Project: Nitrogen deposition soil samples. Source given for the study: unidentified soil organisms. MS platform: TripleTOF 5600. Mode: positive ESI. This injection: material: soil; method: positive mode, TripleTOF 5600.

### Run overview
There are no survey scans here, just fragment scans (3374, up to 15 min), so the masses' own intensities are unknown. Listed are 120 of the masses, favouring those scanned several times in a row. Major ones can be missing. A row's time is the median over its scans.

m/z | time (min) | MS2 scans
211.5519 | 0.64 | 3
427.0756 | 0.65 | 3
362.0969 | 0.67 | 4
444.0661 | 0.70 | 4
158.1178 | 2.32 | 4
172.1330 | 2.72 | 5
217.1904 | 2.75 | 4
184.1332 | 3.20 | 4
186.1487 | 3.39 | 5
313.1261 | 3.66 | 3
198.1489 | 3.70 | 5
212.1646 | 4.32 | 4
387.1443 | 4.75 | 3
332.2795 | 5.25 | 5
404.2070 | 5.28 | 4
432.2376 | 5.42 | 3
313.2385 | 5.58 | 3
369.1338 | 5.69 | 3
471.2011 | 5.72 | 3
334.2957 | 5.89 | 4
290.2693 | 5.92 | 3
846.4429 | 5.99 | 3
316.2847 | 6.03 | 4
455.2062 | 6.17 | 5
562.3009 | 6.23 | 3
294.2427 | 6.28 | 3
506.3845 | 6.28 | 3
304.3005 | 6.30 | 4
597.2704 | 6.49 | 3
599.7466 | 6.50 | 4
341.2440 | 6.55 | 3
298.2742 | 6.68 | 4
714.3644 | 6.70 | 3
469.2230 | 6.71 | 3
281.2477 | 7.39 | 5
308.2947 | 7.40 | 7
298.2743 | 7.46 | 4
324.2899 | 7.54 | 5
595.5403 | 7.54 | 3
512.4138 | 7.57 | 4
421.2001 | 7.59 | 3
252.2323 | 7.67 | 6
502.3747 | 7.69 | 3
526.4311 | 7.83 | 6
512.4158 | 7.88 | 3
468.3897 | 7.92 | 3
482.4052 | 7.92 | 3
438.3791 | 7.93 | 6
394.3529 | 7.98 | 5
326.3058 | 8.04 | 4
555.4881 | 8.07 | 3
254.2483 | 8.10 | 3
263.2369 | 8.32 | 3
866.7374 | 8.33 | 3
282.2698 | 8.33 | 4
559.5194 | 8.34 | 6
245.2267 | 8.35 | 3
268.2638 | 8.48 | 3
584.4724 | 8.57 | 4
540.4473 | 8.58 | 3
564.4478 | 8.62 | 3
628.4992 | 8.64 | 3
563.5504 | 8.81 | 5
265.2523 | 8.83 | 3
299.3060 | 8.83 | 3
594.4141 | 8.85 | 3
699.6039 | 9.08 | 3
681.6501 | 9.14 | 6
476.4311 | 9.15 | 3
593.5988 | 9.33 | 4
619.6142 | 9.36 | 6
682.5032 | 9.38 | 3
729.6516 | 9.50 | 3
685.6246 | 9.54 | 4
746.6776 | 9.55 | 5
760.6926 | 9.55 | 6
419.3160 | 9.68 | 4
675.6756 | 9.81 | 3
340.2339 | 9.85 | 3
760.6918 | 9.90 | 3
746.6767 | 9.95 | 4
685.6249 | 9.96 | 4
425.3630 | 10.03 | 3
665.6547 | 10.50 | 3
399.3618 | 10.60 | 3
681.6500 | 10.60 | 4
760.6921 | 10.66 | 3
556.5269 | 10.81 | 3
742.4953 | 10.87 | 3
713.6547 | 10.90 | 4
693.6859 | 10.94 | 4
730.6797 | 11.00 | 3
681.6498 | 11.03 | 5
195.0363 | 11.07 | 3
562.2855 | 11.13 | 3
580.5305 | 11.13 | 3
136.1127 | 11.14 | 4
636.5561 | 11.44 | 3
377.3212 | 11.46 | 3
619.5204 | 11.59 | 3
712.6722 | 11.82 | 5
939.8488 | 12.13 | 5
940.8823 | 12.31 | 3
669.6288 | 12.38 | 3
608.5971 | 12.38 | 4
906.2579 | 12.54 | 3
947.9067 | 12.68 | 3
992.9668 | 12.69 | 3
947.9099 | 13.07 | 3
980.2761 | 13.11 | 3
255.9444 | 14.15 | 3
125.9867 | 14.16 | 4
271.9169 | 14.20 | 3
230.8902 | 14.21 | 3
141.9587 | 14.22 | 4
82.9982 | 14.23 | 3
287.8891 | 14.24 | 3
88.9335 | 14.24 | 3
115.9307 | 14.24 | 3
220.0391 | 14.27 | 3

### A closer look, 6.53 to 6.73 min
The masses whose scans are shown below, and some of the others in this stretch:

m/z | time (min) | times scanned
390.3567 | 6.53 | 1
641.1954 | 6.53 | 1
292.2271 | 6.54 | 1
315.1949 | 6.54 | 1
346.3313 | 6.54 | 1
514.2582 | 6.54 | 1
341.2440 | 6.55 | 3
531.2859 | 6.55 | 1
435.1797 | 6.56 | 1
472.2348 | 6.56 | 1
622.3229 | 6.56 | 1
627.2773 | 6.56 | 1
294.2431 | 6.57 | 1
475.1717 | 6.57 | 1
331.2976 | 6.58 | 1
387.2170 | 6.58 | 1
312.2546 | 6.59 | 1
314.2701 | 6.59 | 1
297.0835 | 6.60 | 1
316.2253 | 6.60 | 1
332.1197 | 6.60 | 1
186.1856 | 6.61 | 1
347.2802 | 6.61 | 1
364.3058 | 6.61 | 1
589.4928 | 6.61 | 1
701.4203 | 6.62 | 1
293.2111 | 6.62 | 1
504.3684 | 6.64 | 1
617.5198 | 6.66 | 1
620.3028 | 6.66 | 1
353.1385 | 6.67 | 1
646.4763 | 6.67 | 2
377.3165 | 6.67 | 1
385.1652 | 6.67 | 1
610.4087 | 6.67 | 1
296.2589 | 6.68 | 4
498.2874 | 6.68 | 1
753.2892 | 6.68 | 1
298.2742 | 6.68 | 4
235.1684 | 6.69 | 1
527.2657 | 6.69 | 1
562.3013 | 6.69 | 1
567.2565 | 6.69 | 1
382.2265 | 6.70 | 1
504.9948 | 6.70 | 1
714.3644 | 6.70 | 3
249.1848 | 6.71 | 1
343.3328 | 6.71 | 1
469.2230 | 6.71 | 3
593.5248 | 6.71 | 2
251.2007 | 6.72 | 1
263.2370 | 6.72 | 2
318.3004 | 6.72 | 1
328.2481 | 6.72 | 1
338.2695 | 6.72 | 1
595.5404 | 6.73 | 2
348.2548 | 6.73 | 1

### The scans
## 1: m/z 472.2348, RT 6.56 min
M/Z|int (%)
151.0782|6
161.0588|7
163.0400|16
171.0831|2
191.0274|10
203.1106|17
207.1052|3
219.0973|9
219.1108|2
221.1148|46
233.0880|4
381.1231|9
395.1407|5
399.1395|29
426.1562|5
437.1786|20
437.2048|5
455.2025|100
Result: Ion formula probably C26H34NO7+. This ion alone may not settle the call.
Peak formulas, by exact mass: 455.2025 C26H31O7+ loss of NH3; 163.0400 C9H7O3+; 161.0588 C10H9O2+

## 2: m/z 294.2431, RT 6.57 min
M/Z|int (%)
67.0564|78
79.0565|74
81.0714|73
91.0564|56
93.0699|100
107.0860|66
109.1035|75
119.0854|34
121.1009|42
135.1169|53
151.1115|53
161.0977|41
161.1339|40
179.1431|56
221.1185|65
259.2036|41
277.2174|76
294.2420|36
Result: Ion formula probably C18H32NO2+.
Peak formulas, by exact mass: 294.2420 precursor; 277.2174 C18H29O2+ loss of NH3; 259.2036 C18H27O+ loss of H2O + NH3; 179.1431 C12H19O+ loss of C6H13NO; 161.1339 C12H17+ loss of C6H15NO2; 161.0977 C11H13O+; 151.1115 C10H15O+ loss of C8H17NO; 135.1169 C10H15+ loss of C8H17NO2; 121.1009 C9H13+ loss of C9H19NO2; 119.0854 C9H11+ loss of C9H21NO2; 107.0860 C8H11+ loss of C10H21NO2; 93.0699 C7H9+; 81.0714 C6H9+

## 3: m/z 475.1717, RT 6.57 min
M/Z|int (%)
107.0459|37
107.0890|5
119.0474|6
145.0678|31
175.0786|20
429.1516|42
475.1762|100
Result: Ion formula C26H28NaO7+; adduct and structure open. This ion alone may not settle the call.

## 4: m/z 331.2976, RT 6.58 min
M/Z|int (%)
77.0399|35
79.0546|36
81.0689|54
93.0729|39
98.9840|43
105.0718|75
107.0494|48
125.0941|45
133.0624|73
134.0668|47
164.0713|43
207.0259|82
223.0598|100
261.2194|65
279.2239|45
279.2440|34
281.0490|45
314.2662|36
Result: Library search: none. No confident formula. Fragments with one fitting formula: 79.0546 C6H7+.

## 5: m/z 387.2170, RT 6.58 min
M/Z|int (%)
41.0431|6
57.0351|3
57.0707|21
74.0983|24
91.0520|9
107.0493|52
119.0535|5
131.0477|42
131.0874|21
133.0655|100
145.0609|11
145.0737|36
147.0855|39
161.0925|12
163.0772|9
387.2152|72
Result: Ion formula probably C23H31O5+.
Peak formulas, by exact mass: 387.2152 precursor; 133.0655 C9H9O+; 131.0477 C9H7O+; 107.0493 C7H7O+; 57.0707 C4H9+

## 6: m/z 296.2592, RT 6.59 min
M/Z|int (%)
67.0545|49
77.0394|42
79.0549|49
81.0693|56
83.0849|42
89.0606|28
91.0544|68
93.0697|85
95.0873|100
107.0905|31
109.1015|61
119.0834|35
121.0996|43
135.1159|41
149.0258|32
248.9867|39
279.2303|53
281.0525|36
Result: Ion formula C18H34NO2+; adduct and structure open.
Peak formulas, by exact mass: 279.2303 C18H31O2+ loss of NH3; 135.1159 C10H15+ loss of C8H19NO2; 109.1015 C8H13+ loss of C10H21NO2; 93.0697 C7H9+; 91.0544 C7H7+; 83.0849 C6H11+; 81.0693 C6H9+; 79.0549 C6H7+; 77.0394 C6H5+; 67.0545 C5H7+

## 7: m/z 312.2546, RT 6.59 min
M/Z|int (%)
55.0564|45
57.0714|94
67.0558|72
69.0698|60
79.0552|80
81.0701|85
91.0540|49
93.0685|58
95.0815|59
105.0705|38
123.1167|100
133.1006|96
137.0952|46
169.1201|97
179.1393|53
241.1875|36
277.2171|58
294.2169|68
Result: Ion formula probably C18H34NO3+. This scan alone may not settle the call.
Peak formulas, by exact mass: 277.2171 C18H29O2+ loss of H2O + NH3; 137.0952 C9H13O+ loss of C9H21NO2; 133.1006 C10H13+; 123.1167 C9H15+ loss of C9H19NO3; 105.0705 C8H9+; 93.0685 C7H9+; 91.0540 C7H7+; 81.0701 C6H9+; 79.0552 C6H7+; 69.0698 C5H9+; 67.0558 C5H7+; 57.0714 C4H9+

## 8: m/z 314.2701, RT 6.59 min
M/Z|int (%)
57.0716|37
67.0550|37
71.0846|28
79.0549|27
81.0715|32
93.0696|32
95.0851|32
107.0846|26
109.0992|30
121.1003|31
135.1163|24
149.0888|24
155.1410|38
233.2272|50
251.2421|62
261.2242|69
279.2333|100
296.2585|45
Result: Likely formula C18H35NO3 ([M+H]+, ion C18H36NO3+).
Peak formulas, by exact mass: 296.2585 C18H34NO2+ loss of H2O; 279.2333 C18H31O2+ loss of H2O + NH3; 233.2272 C17H29+; 135.1163 C10H15+; 121.1003 C9H13+; 107.0846 C8H11+; 95.0851 C7H11+; 93.0696 C7H9+; 79.0549 C6H7+; 71.0846 C5H11+; 67.0550 C5H7+

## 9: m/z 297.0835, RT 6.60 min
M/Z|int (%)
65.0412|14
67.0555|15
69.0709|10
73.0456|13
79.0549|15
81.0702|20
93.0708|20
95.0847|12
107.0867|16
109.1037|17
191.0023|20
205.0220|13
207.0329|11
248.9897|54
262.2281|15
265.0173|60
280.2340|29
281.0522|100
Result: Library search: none. No confident formula. Fragments with one fitting formula: 107.0867 C8H11+, 93.0708 C7H9+, 81.0702 C6H9+, 79.0549 C6H7+, 69.0709 C5H9+, 67.0555 C5H7+.

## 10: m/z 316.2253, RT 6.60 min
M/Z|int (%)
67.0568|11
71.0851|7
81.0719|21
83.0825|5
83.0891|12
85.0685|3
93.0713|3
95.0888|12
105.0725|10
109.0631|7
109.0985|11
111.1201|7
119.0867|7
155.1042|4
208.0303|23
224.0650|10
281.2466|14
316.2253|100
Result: Ion formula C18H31NNaO2+; adduct and structure open. This ion alone may not settle the call. Much of the strong signal is not assigned to this ion.

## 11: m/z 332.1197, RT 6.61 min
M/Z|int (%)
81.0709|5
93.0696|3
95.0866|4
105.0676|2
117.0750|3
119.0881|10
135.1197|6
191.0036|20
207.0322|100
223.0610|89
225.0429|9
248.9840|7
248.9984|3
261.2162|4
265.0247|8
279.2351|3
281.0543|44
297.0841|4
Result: Likely siloxane background ion.

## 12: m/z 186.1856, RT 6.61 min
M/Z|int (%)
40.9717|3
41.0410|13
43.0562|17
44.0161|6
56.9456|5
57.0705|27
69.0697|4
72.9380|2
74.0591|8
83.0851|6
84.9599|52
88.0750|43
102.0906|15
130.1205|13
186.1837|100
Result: Ion formula C11H24NO+; adduct and structure open.

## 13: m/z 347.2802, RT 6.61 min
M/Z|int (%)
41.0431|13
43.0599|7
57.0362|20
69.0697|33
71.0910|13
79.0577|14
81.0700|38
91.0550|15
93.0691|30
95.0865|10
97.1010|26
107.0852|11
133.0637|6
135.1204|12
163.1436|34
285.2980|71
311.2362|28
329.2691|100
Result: Ion formula probably C19H39O5+. This ion alone may not settle the call.
Peak formulas, by exact mass: 329.2691 C19H37O4+ loss of H2O; 133.0637 C9H9O+; 107.0852 C8H11+; 97.1010 C7H13+; 95.0865 C7H11+; 93.0691 C7H9+; 91.0550 C7H7+; 81.0700 C6H9+; 69.0697 C5H9+

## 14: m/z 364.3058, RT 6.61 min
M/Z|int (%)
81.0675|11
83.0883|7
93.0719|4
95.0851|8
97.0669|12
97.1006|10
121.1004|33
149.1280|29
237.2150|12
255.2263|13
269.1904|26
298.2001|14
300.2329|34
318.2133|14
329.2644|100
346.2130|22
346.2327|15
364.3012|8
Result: Ion formula probably C19H42NO5+. Much of the strong signal is not assigned to this ion.

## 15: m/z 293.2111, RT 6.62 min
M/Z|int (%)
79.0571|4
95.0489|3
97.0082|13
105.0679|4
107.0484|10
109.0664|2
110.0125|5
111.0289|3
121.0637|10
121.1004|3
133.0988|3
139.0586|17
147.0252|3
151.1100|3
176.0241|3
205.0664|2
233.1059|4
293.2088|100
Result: Ion formula probably C18H29O3+. This scan alone may not settle the call.

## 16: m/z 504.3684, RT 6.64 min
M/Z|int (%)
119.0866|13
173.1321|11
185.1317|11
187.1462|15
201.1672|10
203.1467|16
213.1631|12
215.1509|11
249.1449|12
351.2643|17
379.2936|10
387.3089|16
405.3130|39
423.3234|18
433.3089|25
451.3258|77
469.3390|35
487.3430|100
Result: Ion formula C30H50NO5+; adduct and structure open. This scan alone may not settle the call.
Peak formulas, by exact mass: 487.3430 C30H47O5+ loss of NH3; 433.3089 C30H41O2+; 423.3234 C29H43O2+; 405.3130 C29H41O+; 387.3089 C22H43O5+ loss of C8H7N; 213.1631 C16H21+; 185.1317 C14H17+; 173.1321 C13H17+; 119.0866 C9H11+

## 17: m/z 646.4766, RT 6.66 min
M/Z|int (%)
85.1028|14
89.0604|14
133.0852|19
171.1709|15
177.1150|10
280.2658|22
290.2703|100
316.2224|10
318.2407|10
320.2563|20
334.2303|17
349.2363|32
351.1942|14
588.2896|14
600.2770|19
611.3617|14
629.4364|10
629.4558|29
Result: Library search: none. Candidate ion formulas, none certain: C35H69NO7P+, score 0.10. Fragments with one fitting formula: 89.0604 C4H9O2+, 85.1028 C6H13+.

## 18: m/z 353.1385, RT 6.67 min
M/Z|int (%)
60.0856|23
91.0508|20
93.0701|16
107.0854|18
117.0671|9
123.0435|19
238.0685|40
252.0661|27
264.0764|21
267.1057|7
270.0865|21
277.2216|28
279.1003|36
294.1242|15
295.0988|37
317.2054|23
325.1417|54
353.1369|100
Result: Ion formula probably C19H22NaO5+. This ion alone may not settle the call.
Peak formulas, by exact mass: 353.1369 precursor; 325.1417 C18H22NaO4+ loss of CO; 123.0435 C7H7O2+; 107.0854 C8H11+; 93.0701 C7H9+

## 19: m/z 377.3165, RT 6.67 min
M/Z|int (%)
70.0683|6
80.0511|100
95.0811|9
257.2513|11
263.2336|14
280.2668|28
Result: Ion formula probably C21H42N2NaO2+. This ion alone may not settle the call. Much of the strong signal is not assigned to this ion.

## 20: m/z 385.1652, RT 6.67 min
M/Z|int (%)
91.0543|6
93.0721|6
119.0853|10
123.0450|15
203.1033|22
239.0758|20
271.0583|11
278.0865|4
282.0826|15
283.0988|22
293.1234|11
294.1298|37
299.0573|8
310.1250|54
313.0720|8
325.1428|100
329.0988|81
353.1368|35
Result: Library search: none. No confident formula. Losses from the precursor: CH4O to 353.1368, C2H4O2 to 325.1428.

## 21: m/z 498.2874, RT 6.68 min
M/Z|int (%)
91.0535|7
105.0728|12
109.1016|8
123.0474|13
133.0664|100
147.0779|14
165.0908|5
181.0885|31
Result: Ion formula probably C29H40NO6+. This scan alone may not settle the call.
Peak formulas, by exact mass: 165.0908 C10H13O2+; 133.0664 C9H9O+; 109.1016 C8H13+; 91.0535 C7H7+

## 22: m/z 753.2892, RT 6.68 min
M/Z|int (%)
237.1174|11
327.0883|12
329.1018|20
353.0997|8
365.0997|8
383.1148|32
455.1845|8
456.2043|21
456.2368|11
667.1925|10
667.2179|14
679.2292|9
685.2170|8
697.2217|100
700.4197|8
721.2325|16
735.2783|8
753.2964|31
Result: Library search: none. Candidate ion formulas, none certain: C38H45N2O14+, score 0.12. Losses from the precursor: C4H8 to 697.2217.

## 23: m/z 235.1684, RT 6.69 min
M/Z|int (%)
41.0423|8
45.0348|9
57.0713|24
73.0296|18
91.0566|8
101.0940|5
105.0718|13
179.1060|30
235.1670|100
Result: Likely formula C15H22O2 ([M+H]+, ion C15H23O2+).
Candidates for C15H22O2 [M+H]+, with the chance of each: heptyl 2-methylbenzoate, CCCCCCCOC(=O)c1ccccc1C (14%); 3,5-Ditert-butyl-4-hydroxybenzaldehyde, CC(C)(C)c1cc(C=O)cc(C(C)(C)C)c1O (3%); not listed (83%)
Peak formulas, by exact mass: 235.1670 precursor; 179.1060 C11H15O2+ loss of C4H8; 73.0296 C3H5O2+ loss of C12H18; 57.0713 C4H9+ loss of C11H14O2; 45.0348 C2H5O+ loss of C13H18O

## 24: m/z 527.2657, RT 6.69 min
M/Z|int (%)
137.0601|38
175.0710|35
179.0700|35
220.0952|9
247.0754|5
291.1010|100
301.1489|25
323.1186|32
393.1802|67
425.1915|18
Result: Ion formula C30H39O8+; adduct and structure open. This scan alone may not settle the call.

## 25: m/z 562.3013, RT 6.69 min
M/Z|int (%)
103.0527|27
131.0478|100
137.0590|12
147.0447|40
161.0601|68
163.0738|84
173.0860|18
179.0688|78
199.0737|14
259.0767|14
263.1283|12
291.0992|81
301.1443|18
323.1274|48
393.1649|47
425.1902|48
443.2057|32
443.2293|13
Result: [M+NH4]+ of C30H40O9; a weak lead is COc1cc(C(O)C(COC(=O)CC(C)C)Oc2ccc(C=CCOC(=O)CC(C)C)cc2OC)ccc1O or something close to it.
Candidates for C30H40O9 [M+NH4]+, with the chance of each: COc1cc(C(O)C(COC(=O)CC(C)C)Oc2ccc(C=CCOC(=O)CC(C)C)cc2OC)ccc1O (41%); not listed (59%)
Peak formulas, by exact mass: 443.2293 C22H35O9+ loss of C8H9N; 443.2057 C25H31O7+ loss of C5H13NO2; 301.1443 C18H21O4+; 291.0992 C19H15O3+; 263.1283 C15H19O4+; 259.0767 C18H11O2+; 199.0737 C13H11O2+; 179.0688 C10H11O3+; 163.0738 C10H11O2+; 161.0601 C10H9O2+; 147.0447 C9H7O2+; 137.0590 C8H9O2+; 131.0478 C9H7O+

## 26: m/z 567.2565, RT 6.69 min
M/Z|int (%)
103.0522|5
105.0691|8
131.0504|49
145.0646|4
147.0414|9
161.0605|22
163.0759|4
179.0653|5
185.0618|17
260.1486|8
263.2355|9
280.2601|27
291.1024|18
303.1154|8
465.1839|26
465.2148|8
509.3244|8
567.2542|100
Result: Comes out with scan 25, and together they fit one molecule, C30H40O9, as [M+NH4]+ there and [M+Na]+ here. [M+Na]+ of C30H40O9; best candidate, uncertain: COc1cc(C(O)C(COC(=O)CC(C)C)Oc2ccc(C=CCOC(=O)CC(C)C)cc2OC)ccc1O. Likely class: Phenols.
Candidates for C30H40O9 [M+Na]+, with the chance of each: COc1cc(C(O)C(COC(=O)CC(C)C)Oc2ccc(C=CCOC(=O)CC(C)C)cc2OC)ccc1O (61%); not listed (39%)
Peak formulas, by exact mass: 567.2542 precursor; 465.2148 C24H33O9+ loss of C6H7Na; 163.0759 C10H11O2+; 161.0605 C10H9O2+; 147.0414 C7H8NaO2+; 145.0646 C10H9O+; 131.0504 C9H7O+

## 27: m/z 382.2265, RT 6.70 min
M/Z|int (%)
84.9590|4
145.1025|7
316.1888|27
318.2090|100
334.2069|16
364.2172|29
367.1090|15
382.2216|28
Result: Ion formula probably C17H36NO6S+.
Peak formulas, by exact mass: 382.2216 precursor; 364.2172 C17H34NO5S+ loss of H2O; 334.2069 C16H32NO4S+ loss of CH4O2; 318.2090 C16H32NO3S+ loss of CH2O2 + H2O; 145.1025 C11H13+

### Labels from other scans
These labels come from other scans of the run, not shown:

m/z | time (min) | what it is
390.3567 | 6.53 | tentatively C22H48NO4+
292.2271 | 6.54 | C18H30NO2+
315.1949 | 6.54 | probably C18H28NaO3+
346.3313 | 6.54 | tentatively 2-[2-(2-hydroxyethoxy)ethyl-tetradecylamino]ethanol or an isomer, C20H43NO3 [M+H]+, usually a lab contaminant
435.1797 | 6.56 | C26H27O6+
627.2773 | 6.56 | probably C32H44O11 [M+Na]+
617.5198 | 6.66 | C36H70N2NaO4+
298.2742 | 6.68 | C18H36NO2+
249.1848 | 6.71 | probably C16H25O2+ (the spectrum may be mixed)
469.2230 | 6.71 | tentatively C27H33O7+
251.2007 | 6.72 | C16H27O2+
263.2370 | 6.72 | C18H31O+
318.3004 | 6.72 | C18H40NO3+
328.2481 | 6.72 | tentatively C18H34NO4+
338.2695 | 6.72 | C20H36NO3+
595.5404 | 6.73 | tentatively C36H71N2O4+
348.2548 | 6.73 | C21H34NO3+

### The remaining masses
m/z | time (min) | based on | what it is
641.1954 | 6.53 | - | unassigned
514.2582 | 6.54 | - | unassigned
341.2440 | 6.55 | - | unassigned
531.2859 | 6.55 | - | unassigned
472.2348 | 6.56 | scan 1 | tentatively C26H34NO7+
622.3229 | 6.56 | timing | probably [M+NH4]+ of the molecule that gives 627.2773 (C32H44O11)
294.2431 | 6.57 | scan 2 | tentatively C18H32NO2+
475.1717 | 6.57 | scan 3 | probably C26H28NaO7+
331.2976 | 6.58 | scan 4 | unassigned
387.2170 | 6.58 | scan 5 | tentatively C23H31O5+
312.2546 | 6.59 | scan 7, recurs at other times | tentatively C18H34NO3+ (perhaps background, or a peak's tail)
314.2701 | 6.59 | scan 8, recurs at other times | probably C18H35NO3 [M+H]+ (perhaps background, or a peak's tail)
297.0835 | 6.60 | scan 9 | unassigned
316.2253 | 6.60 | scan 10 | probably C18H31NNaO2+ (the spectrum may be mixed)
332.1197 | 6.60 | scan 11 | probably a siloxane background ion
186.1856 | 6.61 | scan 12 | probably C11H24NO+
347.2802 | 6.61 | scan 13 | tentatively C19H39O5+
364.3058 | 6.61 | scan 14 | tentatively C19H42NO5+ (the spectrum may be mixed)
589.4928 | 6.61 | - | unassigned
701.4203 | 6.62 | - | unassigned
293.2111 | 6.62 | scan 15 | tentatively C18H29O3+
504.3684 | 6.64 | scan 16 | probably C30H50NO5+
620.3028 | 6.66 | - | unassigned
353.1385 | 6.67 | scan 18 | tentatively C19H22NaO5+
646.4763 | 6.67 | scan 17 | unassigned
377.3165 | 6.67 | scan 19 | tentatively C21H42N2NaO2+ (the spectrum may be mixed)
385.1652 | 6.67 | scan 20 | unassigned
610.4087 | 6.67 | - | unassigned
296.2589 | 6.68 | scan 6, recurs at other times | C18H34NO2+ (perhaps background, or a peak's tail)
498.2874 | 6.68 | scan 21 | tentatively C29H40NO6+
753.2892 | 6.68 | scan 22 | unassigned
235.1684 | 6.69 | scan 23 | probably C15H22O2 [M+H]+
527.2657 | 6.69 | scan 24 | probably C30H39O8+
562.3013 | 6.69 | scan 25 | tentatively COc1cc(C(O)C(COC(=O)CC(C)C)Oc2ccc(C=CCOC(=O)CC(C)C)cc2OC)ccc1O or an isomer, C30H40O9 [M+NH4]+
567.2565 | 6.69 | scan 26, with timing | probably [M+Na]+ of the molecule that gives 562.3013 (C30H40O9)
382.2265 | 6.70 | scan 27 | tentatively C17H36NO6S+
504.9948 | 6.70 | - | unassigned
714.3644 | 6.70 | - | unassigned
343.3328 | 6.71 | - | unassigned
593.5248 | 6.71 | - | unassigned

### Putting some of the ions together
- At 6.56 min, 2 masses probably come from one molecule, C32H44O11: 627.2773 [M+Na]+ and 622.3229 [M+NH4]+.
- At 6.69 min, 2 masses probably come from one molecule, tentatively COc1cc(C(O)C(COC(=O)CC(C)C)Oc2ccc(C=CCOC(=O)CC(C)C)cc2OC)ccc1O or an isomer (C30H40O9): 562.3013 [M+NH4]+ and 567.2565 [M+Na]+.